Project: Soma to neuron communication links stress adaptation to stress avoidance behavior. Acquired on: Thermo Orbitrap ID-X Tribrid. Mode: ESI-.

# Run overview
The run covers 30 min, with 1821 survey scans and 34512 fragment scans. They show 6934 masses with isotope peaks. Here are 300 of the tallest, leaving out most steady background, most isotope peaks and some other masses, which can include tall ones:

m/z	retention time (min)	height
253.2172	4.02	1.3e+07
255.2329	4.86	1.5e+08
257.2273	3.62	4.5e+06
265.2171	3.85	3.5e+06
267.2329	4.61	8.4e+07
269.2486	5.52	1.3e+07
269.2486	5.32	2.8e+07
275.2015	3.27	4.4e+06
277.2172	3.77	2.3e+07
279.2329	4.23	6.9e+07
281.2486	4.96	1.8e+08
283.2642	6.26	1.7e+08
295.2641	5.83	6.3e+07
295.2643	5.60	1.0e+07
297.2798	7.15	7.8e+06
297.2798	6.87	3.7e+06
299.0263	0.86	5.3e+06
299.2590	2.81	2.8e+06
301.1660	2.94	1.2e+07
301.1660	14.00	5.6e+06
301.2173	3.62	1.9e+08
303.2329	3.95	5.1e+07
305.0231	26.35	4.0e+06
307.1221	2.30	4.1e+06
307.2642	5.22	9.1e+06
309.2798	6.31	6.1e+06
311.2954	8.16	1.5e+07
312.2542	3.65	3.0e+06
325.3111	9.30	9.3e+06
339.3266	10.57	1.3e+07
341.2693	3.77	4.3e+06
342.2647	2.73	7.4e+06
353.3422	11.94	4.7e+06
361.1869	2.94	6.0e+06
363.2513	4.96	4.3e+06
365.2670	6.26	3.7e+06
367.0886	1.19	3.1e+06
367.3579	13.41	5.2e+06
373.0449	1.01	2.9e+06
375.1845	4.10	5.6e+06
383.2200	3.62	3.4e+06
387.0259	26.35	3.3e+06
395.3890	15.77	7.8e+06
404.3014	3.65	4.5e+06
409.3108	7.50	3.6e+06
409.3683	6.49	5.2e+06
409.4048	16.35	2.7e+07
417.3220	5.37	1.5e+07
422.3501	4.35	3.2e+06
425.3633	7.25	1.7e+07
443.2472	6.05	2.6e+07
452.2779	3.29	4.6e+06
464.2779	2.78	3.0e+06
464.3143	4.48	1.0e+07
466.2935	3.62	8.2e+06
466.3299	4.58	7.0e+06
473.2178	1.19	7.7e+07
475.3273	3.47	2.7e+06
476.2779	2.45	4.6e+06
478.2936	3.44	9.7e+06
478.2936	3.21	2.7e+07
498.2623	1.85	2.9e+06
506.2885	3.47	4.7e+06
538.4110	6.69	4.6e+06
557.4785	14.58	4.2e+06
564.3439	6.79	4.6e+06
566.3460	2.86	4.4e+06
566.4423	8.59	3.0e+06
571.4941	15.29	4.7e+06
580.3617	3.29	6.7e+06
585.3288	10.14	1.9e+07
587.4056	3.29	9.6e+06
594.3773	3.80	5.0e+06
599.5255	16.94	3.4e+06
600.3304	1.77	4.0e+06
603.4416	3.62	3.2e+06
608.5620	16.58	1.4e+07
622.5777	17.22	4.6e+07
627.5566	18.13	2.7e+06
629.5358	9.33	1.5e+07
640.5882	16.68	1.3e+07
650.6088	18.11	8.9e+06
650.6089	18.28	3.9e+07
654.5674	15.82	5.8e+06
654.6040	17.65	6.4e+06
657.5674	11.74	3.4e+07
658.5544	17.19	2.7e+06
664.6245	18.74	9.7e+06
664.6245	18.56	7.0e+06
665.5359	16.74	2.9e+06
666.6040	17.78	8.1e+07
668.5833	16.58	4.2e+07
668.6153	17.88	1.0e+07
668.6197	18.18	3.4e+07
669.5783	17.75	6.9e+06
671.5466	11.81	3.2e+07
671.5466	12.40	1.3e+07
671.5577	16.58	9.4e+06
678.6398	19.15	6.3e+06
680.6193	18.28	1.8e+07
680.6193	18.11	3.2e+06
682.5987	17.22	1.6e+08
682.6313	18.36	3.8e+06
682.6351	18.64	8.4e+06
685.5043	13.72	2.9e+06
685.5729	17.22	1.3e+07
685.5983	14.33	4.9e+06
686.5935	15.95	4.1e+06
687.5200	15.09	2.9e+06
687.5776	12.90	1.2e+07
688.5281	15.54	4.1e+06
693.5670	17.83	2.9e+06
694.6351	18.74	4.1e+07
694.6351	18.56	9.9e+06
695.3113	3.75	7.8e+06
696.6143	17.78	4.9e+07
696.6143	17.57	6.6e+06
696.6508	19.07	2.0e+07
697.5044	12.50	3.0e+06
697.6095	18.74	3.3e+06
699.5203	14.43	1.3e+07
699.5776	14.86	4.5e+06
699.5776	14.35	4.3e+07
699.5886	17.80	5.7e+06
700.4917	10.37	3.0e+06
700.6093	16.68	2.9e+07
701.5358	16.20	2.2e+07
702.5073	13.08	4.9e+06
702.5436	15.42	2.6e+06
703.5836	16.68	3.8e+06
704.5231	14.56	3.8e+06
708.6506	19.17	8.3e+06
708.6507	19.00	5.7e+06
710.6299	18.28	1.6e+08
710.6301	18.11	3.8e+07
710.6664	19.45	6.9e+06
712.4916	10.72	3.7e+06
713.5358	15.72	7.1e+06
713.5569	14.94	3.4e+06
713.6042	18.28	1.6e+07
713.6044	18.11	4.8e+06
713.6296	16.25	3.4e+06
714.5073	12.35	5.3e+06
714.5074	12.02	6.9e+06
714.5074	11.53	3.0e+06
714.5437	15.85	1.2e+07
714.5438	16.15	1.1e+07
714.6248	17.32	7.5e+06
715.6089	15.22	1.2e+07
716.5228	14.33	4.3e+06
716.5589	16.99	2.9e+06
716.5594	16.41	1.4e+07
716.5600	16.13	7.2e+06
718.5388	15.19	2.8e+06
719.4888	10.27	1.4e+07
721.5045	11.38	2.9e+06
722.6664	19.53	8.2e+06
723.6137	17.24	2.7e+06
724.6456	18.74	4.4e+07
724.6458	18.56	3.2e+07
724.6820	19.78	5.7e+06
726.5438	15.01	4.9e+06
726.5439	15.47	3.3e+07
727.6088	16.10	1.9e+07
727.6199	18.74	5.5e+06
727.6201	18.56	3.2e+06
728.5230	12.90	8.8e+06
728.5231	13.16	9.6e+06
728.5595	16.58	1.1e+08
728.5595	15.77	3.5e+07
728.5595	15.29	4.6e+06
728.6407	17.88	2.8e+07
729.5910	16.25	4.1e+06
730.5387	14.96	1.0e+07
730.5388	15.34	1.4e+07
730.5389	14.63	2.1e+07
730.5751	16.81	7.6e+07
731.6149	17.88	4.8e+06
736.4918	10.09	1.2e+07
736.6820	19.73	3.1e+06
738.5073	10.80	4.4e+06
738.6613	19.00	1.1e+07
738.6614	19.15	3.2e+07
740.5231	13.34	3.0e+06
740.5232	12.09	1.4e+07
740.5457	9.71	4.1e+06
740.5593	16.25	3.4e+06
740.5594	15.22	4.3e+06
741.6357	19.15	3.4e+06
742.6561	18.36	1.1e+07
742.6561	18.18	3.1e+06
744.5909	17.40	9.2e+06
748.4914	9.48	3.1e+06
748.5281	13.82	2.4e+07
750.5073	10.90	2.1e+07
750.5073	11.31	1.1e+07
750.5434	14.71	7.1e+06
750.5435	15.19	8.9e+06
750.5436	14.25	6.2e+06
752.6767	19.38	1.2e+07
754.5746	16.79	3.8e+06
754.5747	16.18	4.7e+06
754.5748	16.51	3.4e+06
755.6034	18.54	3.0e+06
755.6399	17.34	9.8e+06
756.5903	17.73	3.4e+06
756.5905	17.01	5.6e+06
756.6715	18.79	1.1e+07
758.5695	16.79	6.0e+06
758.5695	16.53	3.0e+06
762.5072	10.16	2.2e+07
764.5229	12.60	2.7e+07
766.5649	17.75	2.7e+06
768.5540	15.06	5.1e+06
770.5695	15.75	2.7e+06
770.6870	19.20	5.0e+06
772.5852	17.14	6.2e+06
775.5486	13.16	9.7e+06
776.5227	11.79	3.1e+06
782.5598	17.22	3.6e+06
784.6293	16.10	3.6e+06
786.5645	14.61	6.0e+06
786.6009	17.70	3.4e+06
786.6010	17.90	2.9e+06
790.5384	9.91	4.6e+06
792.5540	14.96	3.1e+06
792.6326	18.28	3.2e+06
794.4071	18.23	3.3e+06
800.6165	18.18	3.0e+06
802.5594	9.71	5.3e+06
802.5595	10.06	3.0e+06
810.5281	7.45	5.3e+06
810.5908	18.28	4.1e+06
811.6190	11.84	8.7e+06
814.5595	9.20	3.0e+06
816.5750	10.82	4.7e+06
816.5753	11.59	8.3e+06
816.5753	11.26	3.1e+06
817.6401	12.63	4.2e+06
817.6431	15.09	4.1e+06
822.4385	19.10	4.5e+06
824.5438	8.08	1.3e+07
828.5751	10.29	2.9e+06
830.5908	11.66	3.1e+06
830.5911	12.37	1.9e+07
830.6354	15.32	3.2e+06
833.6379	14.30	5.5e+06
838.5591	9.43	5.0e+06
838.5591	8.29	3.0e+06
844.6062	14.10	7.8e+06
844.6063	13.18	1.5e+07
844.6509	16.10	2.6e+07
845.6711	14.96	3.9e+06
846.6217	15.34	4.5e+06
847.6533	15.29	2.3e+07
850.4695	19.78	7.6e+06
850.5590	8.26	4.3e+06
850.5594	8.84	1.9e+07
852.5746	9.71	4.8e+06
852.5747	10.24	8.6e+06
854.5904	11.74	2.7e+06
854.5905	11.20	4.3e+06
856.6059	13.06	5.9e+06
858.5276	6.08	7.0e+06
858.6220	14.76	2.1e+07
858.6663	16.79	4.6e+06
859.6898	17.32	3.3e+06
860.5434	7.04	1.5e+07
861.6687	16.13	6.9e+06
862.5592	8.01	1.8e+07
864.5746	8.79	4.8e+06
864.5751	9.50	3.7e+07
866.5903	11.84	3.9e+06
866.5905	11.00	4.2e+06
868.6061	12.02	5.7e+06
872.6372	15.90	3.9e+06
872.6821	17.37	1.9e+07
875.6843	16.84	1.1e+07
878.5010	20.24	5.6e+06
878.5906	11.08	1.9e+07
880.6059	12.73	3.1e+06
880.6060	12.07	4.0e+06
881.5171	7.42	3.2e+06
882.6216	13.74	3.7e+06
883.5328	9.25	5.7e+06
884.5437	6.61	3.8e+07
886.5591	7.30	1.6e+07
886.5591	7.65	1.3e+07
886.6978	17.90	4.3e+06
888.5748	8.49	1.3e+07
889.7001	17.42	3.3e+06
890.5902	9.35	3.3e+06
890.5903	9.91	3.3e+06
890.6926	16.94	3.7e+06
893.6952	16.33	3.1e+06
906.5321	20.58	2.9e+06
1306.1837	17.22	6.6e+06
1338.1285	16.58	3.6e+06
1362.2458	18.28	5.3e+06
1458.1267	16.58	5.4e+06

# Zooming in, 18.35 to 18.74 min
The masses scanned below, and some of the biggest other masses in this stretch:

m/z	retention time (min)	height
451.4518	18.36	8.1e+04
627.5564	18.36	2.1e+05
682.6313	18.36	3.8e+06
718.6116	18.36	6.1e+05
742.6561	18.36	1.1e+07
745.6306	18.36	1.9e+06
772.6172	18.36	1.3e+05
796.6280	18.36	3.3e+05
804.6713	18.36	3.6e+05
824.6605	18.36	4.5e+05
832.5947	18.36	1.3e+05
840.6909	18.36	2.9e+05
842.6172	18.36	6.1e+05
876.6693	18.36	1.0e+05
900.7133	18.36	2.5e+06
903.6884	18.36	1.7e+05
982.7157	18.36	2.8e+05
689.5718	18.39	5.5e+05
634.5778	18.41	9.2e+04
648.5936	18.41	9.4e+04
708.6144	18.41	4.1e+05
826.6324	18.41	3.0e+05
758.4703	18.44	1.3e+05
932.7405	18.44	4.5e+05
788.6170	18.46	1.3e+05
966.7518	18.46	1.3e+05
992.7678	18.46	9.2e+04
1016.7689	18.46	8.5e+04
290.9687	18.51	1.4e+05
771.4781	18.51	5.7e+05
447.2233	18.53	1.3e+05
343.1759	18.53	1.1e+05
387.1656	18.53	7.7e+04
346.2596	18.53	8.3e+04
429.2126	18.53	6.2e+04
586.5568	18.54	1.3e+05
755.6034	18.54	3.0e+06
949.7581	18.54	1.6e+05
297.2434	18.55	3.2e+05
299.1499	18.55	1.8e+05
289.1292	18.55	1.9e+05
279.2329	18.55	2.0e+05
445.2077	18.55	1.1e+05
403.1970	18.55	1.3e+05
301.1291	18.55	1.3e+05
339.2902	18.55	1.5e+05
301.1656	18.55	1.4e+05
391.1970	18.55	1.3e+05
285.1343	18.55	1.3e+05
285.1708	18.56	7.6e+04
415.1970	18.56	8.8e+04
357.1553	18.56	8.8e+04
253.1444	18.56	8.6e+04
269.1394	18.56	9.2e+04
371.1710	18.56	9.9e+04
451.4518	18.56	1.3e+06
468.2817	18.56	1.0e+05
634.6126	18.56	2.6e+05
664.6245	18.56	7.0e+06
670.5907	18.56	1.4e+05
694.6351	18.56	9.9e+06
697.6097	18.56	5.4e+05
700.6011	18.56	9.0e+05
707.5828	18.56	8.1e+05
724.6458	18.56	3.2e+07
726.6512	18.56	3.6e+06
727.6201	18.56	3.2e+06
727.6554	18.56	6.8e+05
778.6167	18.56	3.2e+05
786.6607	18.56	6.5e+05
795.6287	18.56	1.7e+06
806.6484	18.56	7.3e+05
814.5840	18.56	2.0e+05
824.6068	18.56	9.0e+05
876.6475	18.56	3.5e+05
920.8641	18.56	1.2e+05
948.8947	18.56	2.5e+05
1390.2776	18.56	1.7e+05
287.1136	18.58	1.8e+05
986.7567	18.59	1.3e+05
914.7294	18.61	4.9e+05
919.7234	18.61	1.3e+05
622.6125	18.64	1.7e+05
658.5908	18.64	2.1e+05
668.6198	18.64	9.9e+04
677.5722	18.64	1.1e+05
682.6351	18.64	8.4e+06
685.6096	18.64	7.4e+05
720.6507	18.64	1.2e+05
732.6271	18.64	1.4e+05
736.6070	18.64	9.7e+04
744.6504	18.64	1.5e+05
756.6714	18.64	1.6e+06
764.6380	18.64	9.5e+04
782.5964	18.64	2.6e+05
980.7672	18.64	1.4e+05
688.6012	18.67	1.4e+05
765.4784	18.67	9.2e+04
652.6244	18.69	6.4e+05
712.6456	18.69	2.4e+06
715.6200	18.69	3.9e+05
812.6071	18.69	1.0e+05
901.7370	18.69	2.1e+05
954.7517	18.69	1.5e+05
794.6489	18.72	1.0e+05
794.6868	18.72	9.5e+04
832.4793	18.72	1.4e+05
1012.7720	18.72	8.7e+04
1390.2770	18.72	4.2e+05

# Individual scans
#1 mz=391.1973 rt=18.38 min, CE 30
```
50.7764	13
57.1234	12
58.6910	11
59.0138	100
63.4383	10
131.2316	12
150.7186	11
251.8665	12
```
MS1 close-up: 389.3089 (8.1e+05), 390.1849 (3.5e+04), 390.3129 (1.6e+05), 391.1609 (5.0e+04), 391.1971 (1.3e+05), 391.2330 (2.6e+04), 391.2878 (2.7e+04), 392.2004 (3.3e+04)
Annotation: Ion formula C18H31O9-; adduct and structure open. This scan alone may not settle the call. Estimated probability 0.94. The spectrum may be mixed.
Peaks: 59.0138 C2H3O2-

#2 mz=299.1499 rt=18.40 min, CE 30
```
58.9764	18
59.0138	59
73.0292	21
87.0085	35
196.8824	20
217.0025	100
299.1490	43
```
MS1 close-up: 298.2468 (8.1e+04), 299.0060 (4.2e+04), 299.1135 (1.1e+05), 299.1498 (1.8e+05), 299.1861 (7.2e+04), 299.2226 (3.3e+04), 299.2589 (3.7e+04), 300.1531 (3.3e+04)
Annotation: Tentative composition C15H23O6-. This ion alone may not settle the call. The spectrum may be mixed.

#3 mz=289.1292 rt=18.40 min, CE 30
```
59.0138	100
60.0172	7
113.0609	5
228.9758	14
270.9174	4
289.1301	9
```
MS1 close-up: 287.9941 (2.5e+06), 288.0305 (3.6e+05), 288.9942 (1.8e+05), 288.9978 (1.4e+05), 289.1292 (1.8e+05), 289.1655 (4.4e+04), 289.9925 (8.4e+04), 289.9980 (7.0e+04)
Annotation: Tentative composition C13H21O7-. This scan alone may not settle the call. Estimated probability 0.79. The spectrum may be mixed.
Peaks: 59.0138 C2H3O2- | 113.0609 C6H9O2- | 289.1301 precursor

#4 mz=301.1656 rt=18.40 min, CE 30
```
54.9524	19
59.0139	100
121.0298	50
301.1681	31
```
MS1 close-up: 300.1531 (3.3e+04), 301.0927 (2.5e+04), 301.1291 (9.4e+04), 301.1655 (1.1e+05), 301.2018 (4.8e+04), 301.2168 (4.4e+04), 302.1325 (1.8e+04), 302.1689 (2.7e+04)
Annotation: Ion formula C15H25O6-; adduct and structure open. Estimated probability 0.90.
Peaks: 59.0139 C2H3O2- | 121.0298 C7H5O2- | 301.1681 precursor

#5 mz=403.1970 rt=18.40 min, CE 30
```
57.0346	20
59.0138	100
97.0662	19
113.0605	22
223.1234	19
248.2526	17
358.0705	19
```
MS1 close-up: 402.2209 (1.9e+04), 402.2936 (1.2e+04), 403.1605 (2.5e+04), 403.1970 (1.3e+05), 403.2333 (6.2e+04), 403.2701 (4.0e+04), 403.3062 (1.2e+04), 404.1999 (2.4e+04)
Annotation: Ion formula C19H31O9-; adduct and structure open. Estimated probability 0.99.
Peaks: 57.0346 C3H5O- | 59.0138 C2H3O2- | 97.0662 C6H9O- | 113.0605 C6H9O2-

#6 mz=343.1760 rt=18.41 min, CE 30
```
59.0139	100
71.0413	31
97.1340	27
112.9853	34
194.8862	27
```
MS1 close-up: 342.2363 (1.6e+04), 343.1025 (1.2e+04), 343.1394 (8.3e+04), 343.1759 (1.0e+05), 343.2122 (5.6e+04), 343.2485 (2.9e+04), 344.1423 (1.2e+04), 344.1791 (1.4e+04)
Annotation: Tentative composition C17H27O7-. The spectrum may be mixed.

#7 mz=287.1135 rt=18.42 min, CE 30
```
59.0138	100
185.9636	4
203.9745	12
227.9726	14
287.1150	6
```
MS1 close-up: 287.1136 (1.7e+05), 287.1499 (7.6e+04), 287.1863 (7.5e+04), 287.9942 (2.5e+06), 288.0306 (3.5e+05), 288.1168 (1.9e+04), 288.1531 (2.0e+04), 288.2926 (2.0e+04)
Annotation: Tentative composition C13H19O7-. Estimated probability 0.56. The spectrum may be mixed.
Peaks: 59.0138 C2H3O2- | 287.1150 precursor

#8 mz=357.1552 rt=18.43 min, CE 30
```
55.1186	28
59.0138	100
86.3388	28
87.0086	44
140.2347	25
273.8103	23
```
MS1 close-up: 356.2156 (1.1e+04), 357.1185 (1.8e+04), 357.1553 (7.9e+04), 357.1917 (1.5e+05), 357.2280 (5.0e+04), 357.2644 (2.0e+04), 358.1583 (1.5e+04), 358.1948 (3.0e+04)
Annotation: Ion formula C17H25O8-; adduct and structure open. Estimated probability 0.90. The spectrum may be mixed.
Peaks: 59.0138 C2H3O2- | 87.0086 C3H3O3-

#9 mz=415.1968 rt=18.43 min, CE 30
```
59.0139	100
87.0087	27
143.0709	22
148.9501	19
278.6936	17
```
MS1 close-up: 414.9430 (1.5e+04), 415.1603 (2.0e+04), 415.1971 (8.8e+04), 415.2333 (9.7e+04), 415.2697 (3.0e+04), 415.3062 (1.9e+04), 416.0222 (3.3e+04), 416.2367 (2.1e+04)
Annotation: Tentative composition C20H31O9-. Estimated probability 0.54. The spectrum may be mixed.
Peaks: 59.0139 C2H3O2- | 87.0087 C3H3O3- | 143.0709 C7H11O3-

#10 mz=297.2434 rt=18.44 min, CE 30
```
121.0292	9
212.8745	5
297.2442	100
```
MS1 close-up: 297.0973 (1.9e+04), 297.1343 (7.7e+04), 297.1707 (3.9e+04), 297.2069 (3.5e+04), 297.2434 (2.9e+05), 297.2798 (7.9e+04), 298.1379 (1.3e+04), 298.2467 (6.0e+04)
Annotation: Ion formula C18H33O3-; adduct and structure open. This scan alone may not settle the call.

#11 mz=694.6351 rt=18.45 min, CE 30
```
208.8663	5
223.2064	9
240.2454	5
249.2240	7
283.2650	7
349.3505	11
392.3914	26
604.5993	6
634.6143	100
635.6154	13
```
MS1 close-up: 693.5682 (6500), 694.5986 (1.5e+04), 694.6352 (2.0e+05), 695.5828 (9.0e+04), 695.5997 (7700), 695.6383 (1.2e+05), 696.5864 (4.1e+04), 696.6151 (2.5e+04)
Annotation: Tentative composition C43H84NO5-. This scan alone may not settle the call. Estimated probability 0.74.
Peaks: 223.2064 C15H27O- | 283.2650 C18H35O2- | 634.6143 C41H80NO3- (C2H4O2 lost)

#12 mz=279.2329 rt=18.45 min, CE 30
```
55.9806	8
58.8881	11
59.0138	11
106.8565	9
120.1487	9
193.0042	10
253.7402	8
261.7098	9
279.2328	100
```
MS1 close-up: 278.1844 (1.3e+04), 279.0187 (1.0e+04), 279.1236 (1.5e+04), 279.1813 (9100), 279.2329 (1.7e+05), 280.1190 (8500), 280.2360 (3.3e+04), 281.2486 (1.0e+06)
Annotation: Tentative composition C18H31O2-. This ion alone may not settle the call.

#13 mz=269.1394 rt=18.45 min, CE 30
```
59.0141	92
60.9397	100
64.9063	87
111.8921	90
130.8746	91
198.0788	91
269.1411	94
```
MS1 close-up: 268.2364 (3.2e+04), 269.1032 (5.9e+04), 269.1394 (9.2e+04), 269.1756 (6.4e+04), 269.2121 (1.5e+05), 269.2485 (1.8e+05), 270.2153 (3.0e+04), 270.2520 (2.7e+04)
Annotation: Tentative composition C14H21O5-. This scan alone may not settle the call. The spectrum may be mixed.

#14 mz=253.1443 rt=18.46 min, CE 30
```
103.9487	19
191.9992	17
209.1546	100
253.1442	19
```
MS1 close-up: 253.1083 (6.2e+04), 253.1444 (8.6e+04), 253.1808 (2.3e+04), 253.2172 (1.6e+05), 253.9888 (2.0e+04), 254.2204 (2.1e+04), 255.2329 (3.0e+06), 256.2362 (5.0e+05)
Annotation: C14H21O4-; most likely C14H22O4 as [M-H]-. No structure assigned. Estimated probability 0.79. The spectrum may be mixed.
Structure candidates for C14H22O4 [M-H]-, most likely first: 26% C=C1C(=O)OC(CCCCCCCC)C1C(=O)O | 4% 4-methyl-2-octyl-5-oxo-2H-furan-3-carboxylic acid, CCCCCCCCC1OC(=O)C(C)=C1C(=O)O | 70% something else
Peaks: 209.1546 C13H21O2- (CO2 lost) | 253.1442 precursor

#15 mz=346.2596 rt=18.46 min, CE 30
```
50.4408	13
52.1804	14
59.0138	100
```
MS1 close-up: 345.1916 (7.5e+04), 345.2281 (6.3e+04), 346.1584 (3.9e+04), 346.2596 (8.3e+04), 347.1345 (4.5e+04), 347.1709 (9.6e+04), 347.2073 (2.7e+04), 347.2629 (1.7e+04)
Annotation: Ion formula C18H36NO5-; adduct and structure open. This scan alone may not settle the call. Estimated probability 0.95.
Peaks: 59.0138 C2H3O2-

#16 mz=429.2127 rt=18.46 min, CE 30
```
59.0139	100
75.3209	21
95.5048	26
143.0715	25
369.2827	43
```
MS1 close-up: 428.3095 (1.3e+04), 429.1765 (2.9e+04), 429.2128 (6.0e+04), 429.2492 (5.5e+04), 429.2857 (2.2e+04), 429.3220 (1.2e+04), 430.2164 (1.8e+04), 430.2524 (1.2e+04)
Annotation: Tentative composition C21H33O9-. This ion alone may not settle the call. Estimated probability 0.85. The spectrum may be mixed.
Peaks: 59.0139 C2H3O2- | 143.0715 C7H11O3-

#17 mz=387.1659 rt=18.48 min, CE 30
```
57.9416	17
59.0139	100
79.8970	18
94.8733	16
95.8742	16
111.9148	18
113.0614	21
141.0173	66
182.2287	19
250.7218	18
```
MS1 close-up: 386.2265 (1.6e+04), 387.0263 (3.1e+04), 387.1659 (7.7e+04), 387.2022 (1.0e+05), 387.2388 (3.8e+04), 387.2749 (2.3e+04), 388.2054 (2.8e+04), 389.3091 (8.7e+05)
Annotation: Tentative composition C18H27O9-. This scan alone may not settle the call. Some main peaks are unassigned, so the spectrum may be mixed. The spectrum may be mixed.

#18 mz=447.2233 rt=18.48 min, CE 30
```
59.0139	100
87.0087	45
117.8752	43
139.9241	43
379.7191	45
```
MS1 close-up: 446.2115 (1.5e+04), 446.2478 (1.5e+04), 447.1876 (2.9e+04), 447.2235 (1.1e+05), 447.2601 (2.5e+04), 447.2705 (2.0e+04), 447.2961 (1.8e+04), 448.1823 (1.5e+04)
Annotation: Tentative composition C21H35O10-. Estimated probability 0.52.
Peaks: 59.0139 C2H3O2- | 87.0087 C3H3O3-

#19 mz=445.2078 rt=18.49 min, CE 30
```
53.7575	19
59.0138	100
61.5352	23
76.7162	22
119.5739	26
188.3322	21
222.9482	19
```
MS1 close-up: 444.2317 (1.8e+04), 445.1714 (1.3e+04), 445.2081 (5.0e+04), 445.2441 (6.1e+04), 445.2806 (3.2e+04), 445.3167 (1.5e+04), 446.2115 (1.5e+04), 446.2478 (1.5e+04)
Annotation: Tentative composition C21H33O10-. This scan alone may not settle the call. Some main peaks are unassigned, so the spectrum may be mixed. The spectrum may be mixed.

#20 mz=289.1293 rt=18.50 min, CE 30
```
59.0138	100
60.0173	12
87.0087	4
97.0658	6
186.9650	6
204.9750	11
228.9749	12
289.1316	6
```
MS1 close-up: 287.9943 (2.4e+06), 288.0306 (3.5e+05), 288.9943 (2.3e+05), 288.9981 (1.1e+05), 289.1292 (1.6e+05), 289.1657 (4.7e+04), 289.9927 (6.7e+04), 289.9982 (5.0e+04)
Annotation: Tentative composition C13H21O7-. This scan alone may not settle the call. Estimated probability 0.79. The spectrum may be mixed.
Peaks: 59.0138 C2H3O2- | 87.0087 C3H3O3- | 97.0658 C6H9O- | 289.1316 precursor

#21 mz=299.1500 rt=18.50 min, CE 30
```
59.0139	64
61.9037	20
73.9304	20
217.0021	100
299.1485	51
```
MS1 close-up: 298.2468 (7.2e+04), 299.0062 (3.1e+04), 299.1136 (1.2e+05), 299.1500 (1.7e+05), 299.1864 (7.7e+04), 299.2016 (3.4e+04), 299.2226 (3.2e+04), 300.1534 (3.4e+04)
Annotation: Ion formula C15H23O6-; adduct and structure open. This ion alone may not settle the call. The spectrum may be mixed.

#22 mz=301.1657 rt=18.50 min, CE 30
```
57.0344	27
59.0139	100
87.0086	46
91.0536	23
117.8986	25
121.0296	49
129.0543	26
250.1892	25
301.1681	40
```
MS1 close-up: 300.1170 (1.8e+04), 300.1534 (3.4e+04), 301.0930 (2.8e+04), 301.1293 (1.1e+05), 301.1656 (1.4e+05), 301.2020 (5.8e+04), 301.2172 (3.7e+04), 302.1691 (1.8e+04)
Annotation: Tentative composition C15H25O6-. Estimated probability 0.68. The spectrum may be mixed.
Peaks: 57.0344 C3H5O- | 59.0139 C2H3O2- | 87.0086 C3H3O3- | 121.0296 C7H5O2- | 301.1681 precursor

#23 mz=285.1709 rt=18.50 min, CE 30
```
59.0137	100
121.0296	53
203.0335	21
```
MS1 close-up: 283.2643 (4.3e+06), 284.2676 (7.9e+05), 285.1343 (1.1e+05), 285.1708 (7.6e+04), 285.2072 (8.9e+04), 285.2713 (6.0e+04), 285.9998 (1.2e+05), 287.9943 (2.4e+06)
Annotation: Tentative composition C15H25O5-. Estimated probability 0.57. The spectrum may be mixed.
Peaks: 59.0137 C2H3O2- | 121.0296 C7H5O2-

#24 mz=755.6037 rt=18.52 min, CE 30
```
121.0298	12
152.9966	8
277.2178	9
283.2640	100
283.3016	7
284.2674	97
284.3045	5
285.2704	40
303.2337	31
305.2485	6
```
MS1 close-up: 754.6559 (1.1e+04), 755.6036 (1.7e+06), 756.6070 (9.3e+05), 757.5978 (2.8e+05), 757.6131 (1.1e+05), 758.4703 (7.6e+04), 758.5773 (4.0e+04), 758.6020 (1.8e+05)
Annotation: Tentative composition C44H83O9-. This scan alone may not settle the call. Estimated probability 0.70.
Peaks: 121.0298 C7H5O2- | 277.2178 C18H29O2- | 283.2640 C18H35O2- | 283.3016 C19H39O- | 303.2337 C20H31O2- | 305.2485 C20H33O2-

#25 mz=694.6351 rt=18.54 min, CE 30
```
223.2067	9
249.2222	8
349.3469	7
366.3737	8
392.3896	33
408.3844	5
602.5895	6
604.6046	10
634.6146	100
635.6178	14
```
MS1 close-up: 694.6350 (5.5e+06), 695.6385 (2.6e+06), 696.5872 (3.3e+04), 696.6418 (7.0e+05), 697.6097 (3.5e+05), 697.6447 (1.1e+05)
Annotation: [M+CH3COO]- of C41H81NO3. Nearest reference: Cer 41:1;O2; the fit is partial. Sum composition; the individual chains are not resolved. (ceramide).
Peaks: 223.2067 C15H27O- | 249.2222 C17H29O- | 366.3737 C24H48NO- | 392.3896 C26H50NO- | 604.6046 C40H78NO2- (C3H6O3 lost) | 634.6146 C41H80NO3- (C2H4O2 lost)

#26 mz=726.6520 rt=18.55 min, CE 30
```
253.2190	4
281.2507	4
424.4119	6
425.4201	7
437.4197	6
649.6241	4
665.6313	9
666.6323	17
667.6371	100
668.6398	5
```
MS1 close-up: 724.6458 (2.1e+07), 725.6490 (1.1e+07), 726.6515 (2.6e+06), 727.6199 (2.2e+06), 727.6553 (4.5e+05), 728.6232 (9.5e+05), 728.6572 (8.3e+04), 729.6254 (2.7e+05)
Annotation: Tentative composition C44H86NO6-. What was isolated is the M+2 isotope of that ion.

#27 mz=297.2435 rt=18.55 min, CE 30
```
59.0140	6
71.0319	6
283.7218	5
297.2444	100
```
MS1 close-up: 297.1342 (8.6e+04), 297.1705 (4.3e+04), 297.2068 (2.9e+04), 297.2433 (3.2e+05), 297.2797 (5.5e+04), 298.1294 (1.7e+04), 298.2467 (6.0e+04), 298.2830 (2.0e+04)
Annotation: Tentative composition C18H33O3-.

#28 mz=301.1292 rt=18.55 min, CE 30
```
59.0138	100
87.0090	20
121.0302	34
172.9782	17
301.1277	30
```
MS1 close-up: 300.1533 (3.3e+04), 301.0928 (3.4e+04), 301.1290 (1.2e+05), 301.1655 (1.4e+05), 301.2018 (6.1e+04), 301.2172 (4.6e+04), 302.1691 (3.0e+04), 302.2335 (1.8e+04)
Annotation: Tentative composition C14H21O7-. Estimated probability 0.68. The spectrum may be mixed.
Peaks: 59.0138 C2H3O2- | 87.0090 C3H3O3- | 121.0302 C7H5O2- | 301.1277 precursor

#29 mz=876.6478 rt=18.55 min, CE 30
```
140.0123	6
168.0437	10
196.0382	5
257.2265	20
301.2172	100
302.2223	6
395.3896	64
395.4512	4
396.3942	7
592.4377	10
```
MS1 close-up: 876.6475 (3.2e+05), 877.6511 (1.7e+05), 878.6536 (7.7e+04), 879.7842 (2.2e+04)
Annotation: Fragments are those of a phosphatidylethanolamine. Mass fits PE 20:5_26:0, C51H92NO8P, as [M-H]-. Chain lengths come from the fragments; sn-positions and double-bond positions are open.
Peaks: 140.0123 C2H7NO4P- | 168.0437 C4H11NO4P- | 196.0382 C5H11NO5P- | 257.2265 C19H29- | 301.2172 C20H29O2- | 395.3896 C26H51O2-

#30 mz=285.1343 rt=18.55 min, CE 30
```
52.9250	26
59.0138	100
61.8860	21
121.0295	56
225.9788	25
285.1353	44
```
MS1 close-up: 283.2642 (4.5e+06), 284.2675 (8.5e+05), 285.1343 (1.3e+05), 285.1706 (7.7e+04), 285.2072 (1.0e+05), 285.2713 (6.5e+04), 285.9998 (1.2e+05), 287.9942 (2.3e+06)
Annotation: Tentative composition C14H21O6-. Estimated probability 0.89. The spectrum may be mixed.
Peaks: 59.0138 C2H3O2- | 121.0295 C7H5O2- | 285.1353 precursor

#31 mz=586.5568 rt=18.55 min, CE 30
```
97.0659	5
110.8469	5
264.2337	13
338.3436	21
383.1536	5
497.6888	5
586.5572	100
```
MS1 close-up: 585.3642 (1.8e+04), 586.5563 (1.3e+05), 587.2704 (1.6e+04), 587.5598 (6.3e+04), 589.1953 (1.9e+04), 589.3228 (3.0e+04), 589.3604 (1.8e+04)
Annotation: Ranked ion formulas (unconfirmed): C39H72NO2-, score 0.80. The first would be C39H73NO2 as [M-H]-. Under C39H72NO2-: assigned product ions: 338.3436 C22H44NO-, 264.2337 C17H30NO-, 97.0659 C6H9O-.

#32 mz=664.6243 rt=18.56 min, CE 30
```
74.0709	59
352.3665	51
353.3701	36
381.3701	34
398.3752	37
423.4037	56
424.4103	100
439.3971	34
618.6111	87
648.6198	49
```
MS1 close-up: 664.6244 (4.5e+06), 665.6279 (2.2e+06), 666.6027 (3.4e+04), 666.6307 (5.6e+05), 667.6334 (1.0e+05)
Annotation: Tentative composition C42H82NO4-. Some main peaks are unassigned, so the spectrum may be mixed.

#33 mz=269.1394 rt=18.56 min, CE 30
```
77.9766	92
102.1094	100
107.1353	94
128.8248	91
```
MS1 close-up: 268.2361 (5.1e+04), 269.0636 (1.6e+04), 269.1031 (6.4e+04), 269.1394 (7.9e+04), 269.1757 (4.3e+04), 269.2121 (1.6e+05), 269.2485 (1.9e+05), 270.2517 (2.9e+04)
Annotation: Tentative composition C14H21O5-. This scan alone may not settle the call. The spectrum may be mixed.

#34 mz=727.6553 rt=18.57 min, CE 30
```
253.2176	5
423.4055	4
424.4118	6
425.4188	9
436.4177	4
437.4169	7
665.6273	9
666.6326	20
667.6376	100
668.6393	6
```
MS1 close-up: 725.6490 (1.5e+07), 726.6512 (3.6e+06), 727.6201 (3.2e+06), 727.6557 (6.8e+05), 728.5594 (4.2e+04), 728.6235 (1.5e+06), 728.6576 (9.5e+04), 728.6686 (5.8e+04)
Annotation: Ranked ion formulas (unconfirmed): C43H87N2O6-, score 0.30. The spectrum may be mixed.

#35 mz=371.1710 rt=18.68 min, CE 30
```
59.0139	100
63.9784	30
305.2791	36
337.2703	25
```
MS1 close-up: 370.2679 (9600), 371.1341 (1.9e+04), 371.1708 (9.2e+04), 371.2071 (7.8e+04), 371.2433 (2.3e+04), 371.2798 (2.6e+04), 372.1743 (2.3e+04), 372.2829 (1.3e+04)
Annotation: Tentative composition C18H27O8-. This scan alone may not settle the call. Estimated probability 0.88. The spectrum may be mixed.
Peaks: 59.0139 C2H3O2-

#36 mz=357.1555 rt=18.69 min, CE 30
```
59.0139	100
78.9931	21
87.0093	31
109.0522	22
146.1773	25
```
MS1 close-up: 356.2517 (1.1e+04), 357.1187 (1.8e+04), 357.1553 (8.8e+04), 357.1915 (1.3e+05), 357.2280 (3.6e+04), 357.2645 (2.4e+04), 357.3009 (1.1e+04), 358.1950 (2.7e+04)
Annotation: Tentative composition C17H25O8-. Estimated probability 0.76. The spectrum may be mixed.
Peaks: 59.0139 C2H3O2- | 87.0093 C3H3O3-

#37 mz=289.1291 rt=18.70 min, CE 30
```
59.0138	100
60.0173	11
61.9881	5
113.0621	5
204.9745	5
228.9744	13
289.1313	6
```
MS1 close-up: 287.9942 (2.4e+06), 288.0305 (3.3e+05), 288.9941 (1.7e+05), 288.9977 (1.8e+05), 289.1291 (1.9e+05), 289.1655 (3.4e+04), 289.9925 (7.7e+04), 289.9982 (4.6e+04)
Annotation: Tentative composition C13H21O7-. This scan alone may not settle the call. Estimated probability 0.79. The spectrum may be mixed.
Peaks: 59.0138 C2H3O2- | 289.1313 precursor

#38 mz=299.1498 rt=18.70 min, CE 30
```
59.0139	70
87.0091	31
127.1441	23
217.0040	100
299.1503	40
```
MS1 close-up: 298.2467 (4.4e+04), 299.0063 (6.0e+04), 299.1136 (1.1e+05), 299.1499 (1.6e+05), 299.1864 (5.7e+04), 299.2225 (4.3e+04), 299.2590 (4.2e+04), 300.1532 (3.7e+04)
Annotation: Ion formula C15H23O6-; adduct and structure open. This ion alone may not settle the call. The spectrum may be mixed.

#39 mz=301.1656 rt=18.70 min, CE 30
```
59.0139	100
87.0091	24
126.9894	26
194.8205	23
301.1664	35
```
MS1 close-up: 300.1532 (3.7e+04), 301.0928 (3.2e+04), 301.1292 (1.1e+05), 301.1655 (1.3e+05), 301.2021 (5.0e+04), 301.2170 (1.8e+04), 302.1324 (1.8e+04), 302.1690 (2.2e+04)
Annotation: Ion formula C15H25O6-; adduct and structure open. Estimated probability 0.97.
Peaks: 59.0139 C2H3O2- | 87.0091 C3H3O3- | 301.1664 precursor

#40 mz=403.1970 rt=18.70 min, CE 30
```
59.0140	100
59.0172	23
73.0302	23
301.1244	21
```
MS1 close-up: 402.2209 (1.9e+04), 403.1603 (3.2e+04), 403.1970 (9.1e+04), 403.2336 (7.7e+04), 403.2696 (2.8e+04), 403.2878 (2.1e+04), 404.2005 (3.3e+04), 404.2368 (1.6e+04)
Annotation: Tentative composition C19H31O9-. Estimated probability 0.85. The spectrum may be mixed.
Peaks: 59.0140 C2H3O2- | 73.0302 C3H5O2-

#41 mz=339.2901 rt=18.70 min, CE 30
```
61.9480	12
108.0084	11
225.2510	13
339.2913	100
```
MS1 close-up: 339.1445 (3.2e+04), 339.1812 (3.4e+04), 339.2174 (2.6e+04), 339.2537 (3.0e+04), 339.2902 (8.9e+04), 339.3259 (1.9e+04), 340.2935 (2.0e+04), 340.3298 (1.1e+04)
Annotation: Tentative composition C21H39O3-. The spectrum may be mixed.

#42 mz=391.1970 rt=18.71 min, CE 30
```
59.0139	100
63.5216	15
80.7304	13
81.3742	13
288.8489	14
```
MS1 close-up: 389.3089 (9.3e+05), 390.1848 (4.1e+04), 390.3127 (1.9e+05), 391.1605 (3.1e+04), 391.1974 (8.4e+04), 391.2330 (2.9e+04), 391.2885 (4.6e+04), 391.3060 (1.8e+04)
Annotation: Ion formula C18H31O9-; adduct and structure open. This scan alone may not settle the call. Estimated probability 0.90. The spectrum may be mixed.
Peaks: 59.0139 C2H3O2-

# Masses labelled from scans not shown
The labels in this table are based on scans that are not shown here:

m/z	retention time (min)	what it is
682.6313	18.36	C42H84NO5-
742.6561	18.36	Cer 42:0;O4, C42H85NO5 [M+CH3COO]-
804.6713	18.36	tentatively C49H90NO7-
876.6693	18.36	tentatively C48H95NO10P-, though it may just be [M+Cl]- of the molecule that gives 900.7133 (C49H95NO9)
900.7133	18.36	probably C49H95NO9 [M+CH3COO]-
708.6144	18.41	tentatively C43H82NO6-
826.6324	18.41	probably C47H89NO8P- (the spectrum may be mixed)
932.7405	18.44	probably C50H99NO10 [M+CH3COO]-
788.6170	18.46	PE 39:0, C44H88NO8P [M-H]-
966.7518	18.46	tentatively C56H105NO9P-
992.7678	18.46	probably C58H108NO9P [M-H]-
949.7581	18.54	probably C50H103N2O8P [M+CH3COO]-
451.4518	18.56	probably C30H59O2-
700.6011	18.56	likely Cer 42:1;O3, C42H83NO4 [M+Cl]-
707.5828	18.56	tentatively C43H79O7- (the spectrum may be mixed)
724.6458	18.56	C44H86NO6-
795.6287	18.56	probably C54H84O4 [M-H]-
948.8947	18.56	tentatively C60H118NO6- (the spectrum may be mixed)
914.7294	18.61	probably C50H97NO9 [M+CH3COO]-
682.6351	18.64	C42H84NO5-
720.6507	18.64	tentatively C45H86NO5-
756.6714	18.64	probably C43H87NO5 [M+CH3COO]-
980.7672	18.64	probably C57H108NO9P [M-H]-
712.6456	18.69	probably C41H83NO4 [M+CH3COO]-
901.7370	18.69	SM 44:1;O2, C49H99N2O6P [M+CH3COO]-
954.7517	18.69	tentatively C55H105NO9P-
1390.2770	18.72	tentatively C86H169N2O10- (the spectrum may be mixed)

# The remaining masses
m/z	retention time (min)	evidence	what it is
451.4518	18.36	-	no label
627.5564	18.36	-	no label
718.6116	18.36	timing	probably [M+Cl]- of the molecule that gives 742.6561 (Cer 42:0;O4)
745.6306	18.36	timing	probably [M+NO3]- of the molecule that gives 742.6561 (Cer 42:0;O4)
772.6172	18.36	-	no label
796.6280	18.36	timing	probably [M+CF3COO]- of the molecule that gives 742.6561 (Cer 42:0;O4)
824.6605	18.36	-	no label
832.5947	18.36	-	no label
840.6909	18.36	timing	probably [M-H]- of the molecule that gives 900.7133 (C49H95NO9)
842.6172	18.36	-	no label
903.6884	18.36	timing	probably [M+NO3]- of the molecule that gives 900.7133 (C49H95NO9)
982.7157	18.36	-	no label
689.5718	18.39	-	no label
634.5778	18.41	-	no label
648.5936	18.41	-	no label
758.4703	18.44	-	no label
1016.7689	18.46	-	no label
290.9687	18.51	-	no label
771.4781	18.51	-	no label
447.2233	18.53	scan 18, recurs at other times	tentatively C21H35O10- (perhaps background, or a peak's tail)
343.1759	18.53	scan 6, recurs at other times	tentatively C17H27O7- (the spectrum may be mixed) (perhaps background, or a peak's tail)
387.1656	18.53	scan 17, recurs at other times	tentatively C18H27O9- (the spectrum may be mixed) (perhaps background, or a peak's tail)
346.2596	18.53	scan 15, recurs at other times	probably C18H36NO5- (perhaps background, or a peak's tail)
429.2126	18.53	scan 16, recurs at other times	tentatively C21H33O9- (the spectrum may be mixed) (perhaps background, or a peak's tail)
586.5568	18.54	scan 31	no label
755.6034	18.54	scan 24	tentatively C44H83O9-
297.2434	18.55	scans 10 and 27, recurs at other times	probably C18H33O3- (perhaps background, or a peak's tail)
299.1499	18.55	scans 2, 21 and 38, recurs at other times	tentatively C15H23O6- (the spectrum may be mixed) (perhaps background, or a peak's tail)
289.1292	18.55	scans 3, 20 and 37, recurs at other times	tentatively C13H21O7- (the spectrum may be mixed) (perhaps background, or a peak's tail)
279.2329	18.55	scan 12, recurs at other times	tentatively C18H31O2- (perhaps background, or a peak's tail)
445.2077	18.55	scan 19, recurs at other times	tentatively C21H33O10- (the spectrum may be mixed) (perhaps background, or a peak's tail)
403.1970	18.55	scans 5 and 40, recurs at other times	C19H31O9- (perhaps background, or a peak's tail)
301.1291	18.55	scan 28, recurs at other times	tentatively C14H21O7- (the spectrum may be mixed) (perhaps background, or a peak's tail)
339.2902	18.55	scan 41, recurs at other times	tentatively C21H39O3- (the spectrum may be mixed) (perhaps background, or a peak's tail)
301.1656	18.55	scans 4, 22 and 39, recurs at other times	C15H25O6- (perhaps background, or a peak's tail)
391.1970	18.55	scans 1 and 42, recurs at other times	probably C18H31O9- (the spectrum may be mixed) (perhaps background, or a peak's tail)
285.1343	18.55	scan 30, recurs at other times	tentatively C14H21O6- (the spectrum may be mixed) (perhaps background, or a peak's tail)
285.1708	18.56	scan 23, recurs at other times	tentatively C15H25O5- (the spectrum may be mixed) (perhaps background, or a peak's tail)
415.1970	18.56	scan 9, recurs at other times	tentatively C20H31O9- (the spectrum may be mixed) (perhaps background, or a peak's tail)
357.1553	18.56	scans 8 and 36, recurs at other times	C17H25O8- (the spectrum may be mixed) (perhaps background, or a peak's tail)
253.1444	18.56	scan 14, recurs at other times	probably C14H22O4 [M-H]- (the spectrum may be mixed) (perhaps background, or a peak's tail)
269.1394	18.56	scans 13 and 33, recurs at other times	tentatively C14H21O5- (the spectrum may be mixed) (perhaps background, or a peak's tail)
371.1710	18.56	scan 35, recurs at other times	tentatively C18H27O8- (the spectrum may be mixed) (perhaps background, or a peak's tail)
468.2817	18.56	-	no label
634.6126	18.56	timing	probably [M-H]- of the molecule that gives 694.6351 (tentatively Cer 41:1;O2 or an isomer)
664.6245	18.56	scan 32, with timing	probably [M-H]- of the molecule that gives 700.6011 (likely Cer 42:1;O3)
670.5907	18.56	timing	probably [M+Cl]- of the molecule that gives 694.6351 (tentatively Cer 41:1;O2 or an isomer)
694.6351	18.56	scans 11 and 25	tentatively Cer 41:1;O2 or an isomer, C41H81NO3 [M+CH3COO]-
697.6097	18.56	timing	probably [M+NO3]- of the molecule that gives 694.6351 (tentatively Cer 41:1;O2 or an isomer)
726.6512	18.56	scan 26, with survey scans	probably an isotope peak of 724.6458
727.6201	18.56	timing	probably [M+NO3]- of the molecule that gives 700.6011 (likely Cer 42:1;O3)
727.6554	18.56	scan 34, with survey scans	probably an isotope peak of 724.6458
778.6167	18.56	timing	probably [M+CF3COO]- of the molecule that gives 700.6011 (likely Cer 42:1;O3)
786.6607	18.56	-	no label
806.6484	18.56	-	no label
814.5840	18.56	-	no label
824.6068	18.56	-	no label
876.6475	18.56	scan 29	PE 20:5_26:0, C51H92NO8P [M-H]-
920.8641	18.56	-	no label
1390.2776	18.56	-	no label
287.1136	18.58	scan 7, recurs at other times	tentatively C13H19O7- (the spectrum may be mixed) (perhaps background, or a peak's tail)
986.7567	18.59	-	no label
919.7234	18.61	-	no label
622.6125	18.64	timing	probably [M-H]- of the molecule that gives 682.6351 (C40H81NO3)
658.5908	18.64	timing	probably [M+Cl]- of the molecule that gives 682.6351 (C40H81NO3)
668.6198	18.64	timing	probably [M+HCOO]- of the molecule that gives 682.6351 (C40H81NO3)
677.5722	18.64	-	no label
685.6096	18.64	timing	probably [M+NO3]- of the molecule that gives 682.6351 (C40H81NO3)
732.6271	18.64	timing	probably [M+Cl]- of the molecule that gives 756.6714 (C43H87NO5)
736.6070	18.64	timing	probably [M+CF3COO]- of the molecule that gives 682.6351 (C40H81NO3)
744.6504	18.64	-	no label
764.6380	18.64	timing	probably [M-H+HCOONa]- of the molecule that gives 756.6714 (C43H87NO5)
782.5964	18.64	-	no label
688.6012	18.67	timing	probably [M+Cl]- of the molecule that gives 712.6456 (C41H83NO4)
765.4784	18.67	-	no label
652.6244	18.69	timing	probably [M-H]- of the molecule that gives 712.6456 (C41H83NO4)
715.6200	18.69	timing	probably [M+NO3]- of the molecule that gives 712.6456 (C41H83NO4)
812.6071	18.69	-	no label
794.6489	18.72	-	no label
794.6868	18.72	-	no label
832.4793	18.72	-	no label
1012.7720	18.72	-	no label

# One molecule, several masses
- At 18.36 min, 4 masses probably come from one molecule, Cer 42:0;O4 (C42H85NO5): 742.6561 [M+CH3COO]-, 718.6116 [M+Cl]-, 745.6306 [M+NO3]- and 796.6280 [M+CF3COO]-.
- At 18.36 min, 3 masses probably come from one molecule, C49H95NO9: 900.7133 [M+CH3COO]-, 840.6909 [M-H]- and 903.6884 [M+NO3]-.
- At 18.56 min, 4 masses probably come from one molecule, likely Cer 42:1;O3 (C42H83NO4): 700.6011 [M+Cl]-, 664.6245 [M-H]-, 727.6201 [M+NO3]- and 778.6167 [M+CF3COO]-.
- At 18.56 min, 4 masses probably come from one molecule, tentatively Cer 41:1;O2 or an isomer (C41H81NO3): 694.6351 [M+CH3COO]-, 634.6126 [M-H]-, 670.5907 [M+Cl]- and 697.6097 [M+NO3]-.
- At 18.64 min, 3 masses probably come from one molecule, C43H87NO5: 756.6714 [M+CH3COO]-, 732.6271 [M+Cl]- and 764.6380 [M-H+HCOONa]-.
- At 18.64 min, 6 masses probably come from one molecule, C40H81NO3: 682.6351 [M+CH3COO]-, 622.6125 [M-H]-, 668.6198 [M+HCOO]-, 658.5908 [M+Cl]-, 685.6096 [M+NO3]- and 736.6070 [M+CF3COO]-.
- At 18.69 min, 4 masses probably come from one molecule, C41H83NO4: 712.6456 [M+CH3COO]-, 652.6244 [M-H]-, 688.6012 [M+Cl]- and 715.6200 [M+NO3]-.